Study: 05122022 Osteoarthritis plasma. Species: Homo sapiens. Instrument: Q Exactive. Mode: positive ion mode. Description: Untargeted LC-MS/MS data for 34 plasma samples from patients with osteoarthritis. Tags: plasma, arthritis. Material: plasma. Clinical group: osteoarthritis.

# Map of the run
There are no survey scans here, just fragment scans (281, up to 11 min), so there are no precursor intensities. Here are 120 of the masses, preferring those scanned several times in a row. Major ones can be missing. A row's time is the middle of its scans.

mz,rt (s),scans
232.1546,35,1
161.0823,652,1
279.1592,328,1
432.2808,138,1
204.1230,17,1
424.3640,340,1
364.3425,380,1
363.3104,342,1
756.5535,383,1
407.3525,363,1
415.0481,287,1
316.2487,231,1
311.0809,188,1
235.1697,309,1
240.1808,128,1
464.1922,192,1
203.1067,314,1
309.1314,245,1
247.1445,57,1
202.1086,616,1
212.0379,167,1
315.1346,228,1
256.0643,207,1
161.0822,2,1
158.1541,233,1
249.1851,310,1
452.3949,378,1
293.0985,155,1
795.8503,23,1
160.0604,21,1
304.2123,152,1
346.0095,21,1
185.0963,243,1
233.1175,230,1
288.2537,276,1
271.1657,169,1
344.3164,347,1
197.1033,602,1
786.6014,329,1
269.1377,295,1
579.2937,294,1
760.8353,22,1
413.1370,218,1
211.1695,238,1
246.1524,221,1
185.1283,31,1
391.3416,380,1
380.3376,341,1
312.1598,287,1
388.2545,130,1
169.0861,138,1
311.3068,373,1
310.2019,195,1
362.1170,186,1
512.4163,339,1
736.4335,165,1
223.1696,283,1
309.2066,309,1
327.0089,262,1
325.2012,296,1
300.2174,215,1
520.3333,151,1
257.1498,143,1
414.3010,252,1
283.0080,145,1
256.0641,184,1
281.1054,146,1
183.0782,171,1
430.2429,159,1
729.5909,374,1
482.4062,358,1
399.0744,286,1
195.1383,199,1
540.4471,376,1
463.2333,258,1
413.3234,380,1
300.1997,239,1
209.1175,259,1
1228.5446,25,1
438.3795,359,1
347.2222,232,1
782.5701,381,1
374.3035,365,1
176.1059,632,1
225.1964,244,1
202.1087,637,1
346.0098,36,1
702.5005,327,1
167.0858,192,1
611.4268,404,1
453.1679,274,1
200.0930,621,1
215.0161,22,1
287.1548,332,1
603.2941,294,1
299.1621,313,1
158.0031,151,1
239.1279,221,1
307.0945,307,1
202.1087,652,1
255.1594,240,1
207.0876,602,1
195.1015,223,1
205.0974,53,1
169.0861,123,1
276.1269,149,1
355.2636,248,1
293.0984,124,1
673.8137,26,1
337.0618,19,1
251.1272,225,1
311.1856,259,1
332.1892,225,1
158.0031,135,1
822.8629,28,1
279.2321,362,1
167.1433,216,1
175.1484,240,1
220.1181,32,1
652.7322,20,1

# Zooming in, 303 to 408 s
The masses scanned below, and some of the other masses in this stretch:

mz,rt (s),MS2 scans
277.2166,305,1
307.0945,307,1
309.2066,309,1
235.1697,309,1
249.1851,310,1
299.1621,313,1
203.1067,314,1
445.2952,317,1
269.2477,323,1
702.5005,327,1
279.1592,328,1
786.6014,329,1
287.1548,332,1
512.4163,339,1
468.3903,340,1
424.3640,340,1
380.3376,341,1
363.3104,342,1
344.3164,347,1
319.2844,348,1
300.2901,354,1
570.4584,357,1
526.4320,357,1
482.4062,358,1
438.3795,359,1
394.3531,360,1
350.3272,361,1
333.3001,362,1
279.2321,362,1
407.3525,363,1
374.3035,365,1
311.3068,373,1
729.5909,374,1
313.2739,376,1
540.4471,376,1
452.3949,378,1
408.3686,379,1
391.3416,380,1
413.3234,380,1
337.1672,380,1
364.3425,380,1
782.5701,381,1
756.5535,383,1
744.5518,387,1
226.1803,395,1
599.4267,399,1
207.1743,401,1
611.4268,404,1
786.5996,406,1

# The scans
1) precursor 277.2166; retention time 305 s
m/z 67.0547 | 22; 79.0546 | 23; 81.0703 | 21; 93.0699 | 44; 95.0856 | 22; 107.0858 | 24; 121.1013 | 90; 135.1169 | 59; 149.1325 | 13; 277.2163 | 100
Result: The ion is C18H29O2+. Class: Fatty Acyls.

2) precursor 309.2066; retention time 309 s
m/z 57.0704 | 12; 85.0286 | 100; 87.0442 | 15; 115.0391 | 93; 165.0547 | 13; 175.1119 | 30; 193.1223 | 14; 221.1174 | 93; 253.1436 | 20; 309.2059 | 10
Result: The ion is C18H29O4+.

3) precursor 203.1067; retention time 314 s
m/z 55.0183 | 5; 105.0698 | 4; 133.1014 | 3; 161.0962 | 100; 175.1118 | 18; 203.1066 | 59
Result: The ion is C13H15O2+.

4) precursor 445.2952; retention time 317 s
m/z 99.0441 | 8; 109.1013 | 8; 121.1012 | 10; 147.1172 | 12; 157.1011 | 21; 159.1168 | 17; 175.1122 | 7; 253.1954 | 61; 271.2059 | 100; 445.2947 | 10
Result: The ion is C27H41O5+. Class: Steroids and steroid derivatives.

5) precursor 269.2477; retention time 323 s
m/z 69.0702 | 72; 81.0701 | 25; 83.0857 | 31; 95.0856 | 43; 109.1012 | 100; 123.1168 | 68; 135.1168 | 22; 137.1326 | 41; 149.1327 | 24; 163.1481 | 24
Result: Level 3: related to FA 16:1, with +CH2 (+14.0157 Da). Likely C17H32O2, observed as [M+H]+. Likely change: one more CH2 (methylated form or homolog). The scaffold is a hypothesis.

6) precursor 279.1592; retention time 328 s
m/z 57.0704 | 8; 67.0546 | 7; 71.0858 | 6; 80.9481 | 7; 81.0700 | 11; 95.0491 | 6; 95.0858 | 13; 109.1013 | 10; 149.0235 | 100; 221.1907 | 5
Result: Formula C16H22O4, ion [M+H]+. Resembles Dibutyl phthalate (CCCCOC(=O)c1ccccc1C(=O)OCCCC) but not peak for peak; possibly an isomer. Ambiguous: O=C1CCC2(CC1)OOC1(O2)C2CC3CC(C2)CC1C3 fits too. Class: Benzenoids > Benzene and substituted derivatives.

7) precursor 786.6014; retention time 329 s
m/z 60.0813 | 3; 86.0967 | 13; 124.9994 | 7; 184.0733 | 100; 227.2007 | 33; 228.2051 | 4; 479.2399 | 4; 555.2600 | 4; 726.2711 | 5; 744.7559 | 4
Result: Level 3: PC 36:2 | C44H84NO8P | [M+H]+. Only the total of carbons and double bonds is known.

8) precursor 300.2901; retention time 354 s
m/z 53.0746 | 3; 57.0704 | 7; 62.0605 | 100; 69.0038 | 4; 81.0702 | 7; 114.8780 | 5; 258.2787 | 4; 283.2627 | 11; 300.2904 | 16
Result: Fragments are those of a N-acylethanolamine. Mass fits NAE 16:0, C18H37NO2, as [M+H]+. Branching and the place of the chain on the backbone are not determined.

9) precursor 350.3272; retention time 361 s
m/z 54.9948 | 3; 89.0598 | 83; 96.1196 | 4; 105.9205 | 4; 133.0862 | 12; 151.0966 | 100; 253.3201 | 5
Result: Ion C19H44NO4+, likely [M+NH4]+ of C19H40O4; structure open. Class: Organooxygen compounds.
Ranked candidates for C19H40O4 [M+NH4]+:
- 2-[2-(2-tridecoxyethoxy)ethoxy]ethanol, CCCCCCCCCCCCCOCCOCCOCCO (0.50)
- 2-[2-(2-tridecan-2-yloxyethoxy)ethoxy]ethanol, CCCCCCCCCCCC(C)OCCOCCOCCO (0.09)
- none of these (0.41)

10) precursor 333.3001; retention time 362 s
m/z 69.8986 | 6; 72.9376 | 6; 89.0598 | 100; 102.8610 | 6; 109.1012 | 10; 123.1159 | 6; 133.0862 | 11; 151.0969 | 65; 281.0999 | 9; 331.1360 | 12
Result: Appears at about the same time as scan 9, and the two masses fit one molecule, C19H40O4, as [M+NH4]+ there and [M+H]+ here. Tentatively 2-[2-(2-tridecoxyethoxy)ethoxy]ethanol, CCCCCCCCCCCCCOCCOCCOCCO or a related isomer (C19H40O4, [M+H]+). Class: Organooxygen compounds.

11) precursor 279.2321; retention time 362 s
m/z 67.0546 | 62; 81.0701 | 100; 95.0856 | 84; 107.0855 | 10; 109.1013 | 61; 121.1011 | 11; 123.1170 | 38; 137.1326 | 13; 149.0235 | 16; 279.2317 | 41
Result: The ion is C18H31O2+. Class: Fatty Acyls.

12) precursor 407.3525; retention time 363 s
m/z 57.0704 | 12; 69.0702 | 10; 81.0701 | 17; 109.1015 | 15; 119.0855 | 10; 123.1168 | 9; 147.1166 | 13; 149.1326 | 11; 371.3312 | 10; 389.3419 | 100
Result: The ion is C26H47O3+.

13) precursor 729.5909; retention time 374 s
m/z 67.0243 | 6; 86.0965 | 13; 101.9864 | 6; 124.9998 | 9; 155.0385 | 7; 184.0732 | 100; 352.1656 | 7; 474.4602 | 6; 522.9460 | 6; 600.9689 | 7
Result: sphingomyelin; SM 36:2;O2; C41H81N2O6P; [M+H]+.

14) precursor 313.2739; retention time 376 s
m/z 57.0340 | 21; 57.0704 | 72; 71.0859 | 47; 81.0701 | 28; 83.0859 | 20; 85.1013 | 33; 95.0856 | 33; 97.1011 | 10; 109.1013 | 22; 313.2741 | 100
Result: The ion is C19H37O3+. Class: Glycerolipids.

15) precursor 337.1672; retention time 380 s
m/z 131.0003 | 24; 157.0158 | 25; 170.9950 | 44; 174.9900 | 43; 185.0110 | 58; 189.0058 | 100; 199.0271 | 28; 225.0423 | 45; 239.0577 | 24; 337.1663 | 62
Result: Reads as metal adduct ion.

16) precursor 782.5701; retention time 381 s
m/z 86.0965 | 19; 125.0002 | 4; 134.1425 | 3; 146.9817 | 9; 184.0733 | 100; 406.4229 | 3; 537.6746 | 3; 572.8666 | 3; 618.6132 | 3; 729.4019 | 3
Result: The ion is C42H82NNaO8P+. Class: Glycerophospholipids.

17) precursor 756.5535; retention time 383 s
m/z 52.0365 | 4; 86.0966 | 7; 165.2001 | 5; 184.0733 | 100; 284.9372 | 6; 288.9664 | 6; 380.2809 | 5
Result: Fragments are those of a phosphatidylcholine. Mass fits PC 34:3, C42H78NO8P, as [M+H]+. Only the total of carbons and double bonds is known.

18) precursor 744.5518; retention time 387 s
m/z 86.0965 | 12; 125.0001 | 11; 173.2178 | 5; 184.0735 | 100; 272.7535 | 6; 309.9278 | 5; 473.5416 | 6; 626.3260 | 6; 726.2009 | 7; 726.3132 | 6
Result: The ion is C41H79NO8P+. Class: Glycerophospholipids.

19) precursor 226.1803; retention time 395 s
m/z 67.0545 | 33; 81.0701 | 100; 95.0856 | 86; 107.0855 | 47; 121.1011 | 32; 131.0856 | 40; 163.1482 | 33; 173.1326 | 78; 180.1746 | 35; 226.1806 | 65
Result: Level 3: related to the [M+H-H2O]+ ion of Brassylic acid, O=C(O)CCCCCCCCCCCC(=O)O, with +HN -O (-0.9840 Da). Ion formula C13H24NO2+. The formula is firmer than the structure.

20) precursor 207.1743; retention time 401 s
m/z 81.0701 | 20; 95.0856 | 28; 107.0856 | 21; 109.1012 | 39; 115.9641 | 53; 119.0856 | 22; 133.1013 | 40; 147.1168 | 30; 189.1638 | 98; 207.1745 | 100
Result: The ion is C14H23O+.

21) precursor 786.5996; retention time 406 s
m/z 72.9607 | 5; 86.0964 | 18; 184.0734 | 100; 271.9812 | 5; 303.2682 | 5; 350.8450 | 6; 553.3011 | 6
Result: phosphatidylcholine; PC 36:2; C44H84NO8P; [M+H]+. Only the total of carbons and double bonds is known.

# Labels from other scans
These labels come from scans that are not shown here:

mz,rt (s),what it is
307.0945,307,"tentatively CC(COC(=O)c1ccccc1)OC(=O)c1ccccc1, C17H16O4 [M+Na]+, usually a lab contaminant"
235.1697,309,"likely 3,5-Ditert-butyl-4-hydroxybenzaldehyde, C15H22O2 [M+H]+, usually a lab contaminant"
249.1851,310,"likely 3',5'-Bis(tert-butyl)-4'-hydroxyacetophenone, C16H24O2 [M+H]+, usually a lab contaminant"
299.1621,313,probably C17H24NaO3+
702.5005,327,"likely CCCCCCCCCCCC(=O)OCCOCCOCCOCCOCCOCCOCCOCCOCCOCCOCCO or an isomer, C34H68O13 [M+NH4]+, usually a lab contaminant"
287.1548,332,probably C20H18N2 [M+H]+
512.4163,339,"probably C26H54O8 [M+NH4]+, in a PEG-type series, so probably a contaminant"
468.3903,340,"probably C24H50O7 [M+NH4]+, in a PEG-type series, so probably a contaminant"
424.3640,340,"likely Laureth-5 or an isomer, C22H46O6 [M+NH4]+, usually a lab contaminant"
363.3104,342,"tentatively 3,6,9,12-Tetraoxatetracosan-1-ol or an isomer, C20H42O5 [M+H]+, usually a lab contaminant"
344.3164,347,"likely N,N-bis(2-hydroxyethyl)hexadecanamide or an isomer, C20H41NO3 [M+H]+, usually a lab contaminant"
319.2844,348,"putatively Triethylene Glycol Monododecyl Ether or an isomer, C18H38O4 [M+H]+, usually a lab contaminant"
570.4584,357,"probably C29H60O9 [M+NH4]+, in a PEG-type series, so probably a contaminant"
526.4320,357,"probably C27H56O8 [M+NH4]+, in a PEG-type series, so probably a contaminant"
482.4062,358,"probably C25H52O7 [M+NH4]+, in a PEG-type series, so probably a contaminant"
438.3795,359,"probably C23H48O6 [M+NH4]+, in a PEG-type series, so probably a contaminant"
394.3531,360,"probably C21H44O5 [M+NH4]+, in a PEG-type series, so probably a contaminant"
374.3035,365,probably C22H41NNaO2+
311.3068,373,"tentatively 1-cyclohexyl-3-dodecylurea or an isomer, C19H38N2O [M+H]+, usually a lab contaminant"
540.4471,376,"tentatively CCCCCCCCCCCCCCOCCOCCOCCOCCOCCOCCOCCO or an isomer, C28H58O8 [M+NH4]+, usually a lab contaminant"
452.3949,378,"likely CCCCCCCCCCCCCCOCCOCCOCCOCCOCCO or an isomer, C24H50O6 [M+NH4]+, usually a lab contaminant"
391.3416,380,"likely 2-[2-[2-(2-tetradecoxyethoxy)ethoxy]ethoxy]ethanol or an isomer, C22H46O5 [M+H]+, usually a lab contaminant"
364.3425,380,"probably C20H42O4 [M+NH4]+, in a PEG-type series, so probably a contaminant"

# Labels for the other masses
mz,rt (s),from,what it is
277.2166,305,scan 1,C18H29O2+
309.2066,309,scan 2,C18H29O4+
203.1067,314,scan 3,C13H15O2+
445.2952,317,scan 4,C27H41O5+
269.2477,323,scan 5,probably C17H32O2 [M+H]+
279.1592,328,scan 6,"tentatively Dibutyl phthalate or an isomer, C16H22O4 [M+H]+, usually a lab contaminant"
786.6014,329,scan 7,"PC 36:2, C44H84NO8P [M+H]+"
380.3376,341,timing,"probably [M+NH4]+ of the molecule that gives 363.3104 (tentatively 3,6,9,12-Tetraoxatetracosan-1-ol or an isomer), usually a lab contaminant"
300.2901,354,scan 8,"NAE 16:0, C18H37NO2 [M+H]+"
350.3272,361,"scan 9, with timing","probably [M+NH4]+ of the molecule that gives 333.3001 (tentatively 2-[2-(2-tridecoxyethoxy)ethoxy]ethanol or an isomer), usually a lab contaminant"
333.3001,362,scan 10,"tentatively 2-[2-(2-tridecoxyethoxy)ethoxy]ethanol or an isomer, C19H40O4 [M+H]+, usually a lab contaminant"
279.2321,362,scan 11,C18H31O2+
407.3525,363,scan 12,C26H47O3+
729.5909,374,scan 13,"SM 36:2;O2, C41H81N2O6P [M+H]+"
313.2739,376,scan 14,C19H37O3+
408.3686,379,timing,"probably [M+NH4]+ of the molecule that gives 391.3416 (C22H46O5), usually a lab contaminant"
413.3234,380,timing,"probably [M+Na]+ of the molecule that gives 391.3416 (C22H46O5), usually a lab contaminant"
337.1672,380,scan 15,probably a metal adduct ion
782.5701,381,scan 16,C42H82NNaO8P+
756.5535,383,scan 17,"PC 34:3, C42H78NO8P [M+H]+"
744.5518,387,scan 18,C41H79NO8P+
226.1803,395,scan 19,C13H24NO2+
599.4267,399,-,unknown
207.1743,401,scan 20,C14H23O+
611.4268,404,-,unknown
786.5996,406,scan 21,"PC 36:2, C44H84NO8P [M+H]+"

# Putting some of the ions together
- At 342 s, 2 masses probably come from one molecule, tentatively 3,6,9,12-Tetraoxatetracosan-1-ol or an isomer (C20H42O5), usually a lab contaminant: 363.3104 [M+H]+ and 380.3376 [M+NH4]+.
- At 362 s, 2 masses probably come from one molecule, tentatively 2-[2-(2-tridecoxyethoxy)ethoxy]ethanol or an isomer (C19H40O4), usually a lab contaminant: 333.3001 [M+H]+ and 350.3272 [M+NH4]+.
- At 380 s, 3 masses probably come from one molecule, likely 2-[2-[2-(2-tetradecoxyethoxy)ethoxy]ethoxy]ethanol or an isomer (C22H46O5), usually a lab contaminant: 391.3416 [M+H]+, 413.3234 [M+Na]+ and 408.3686 [M+NH4]+.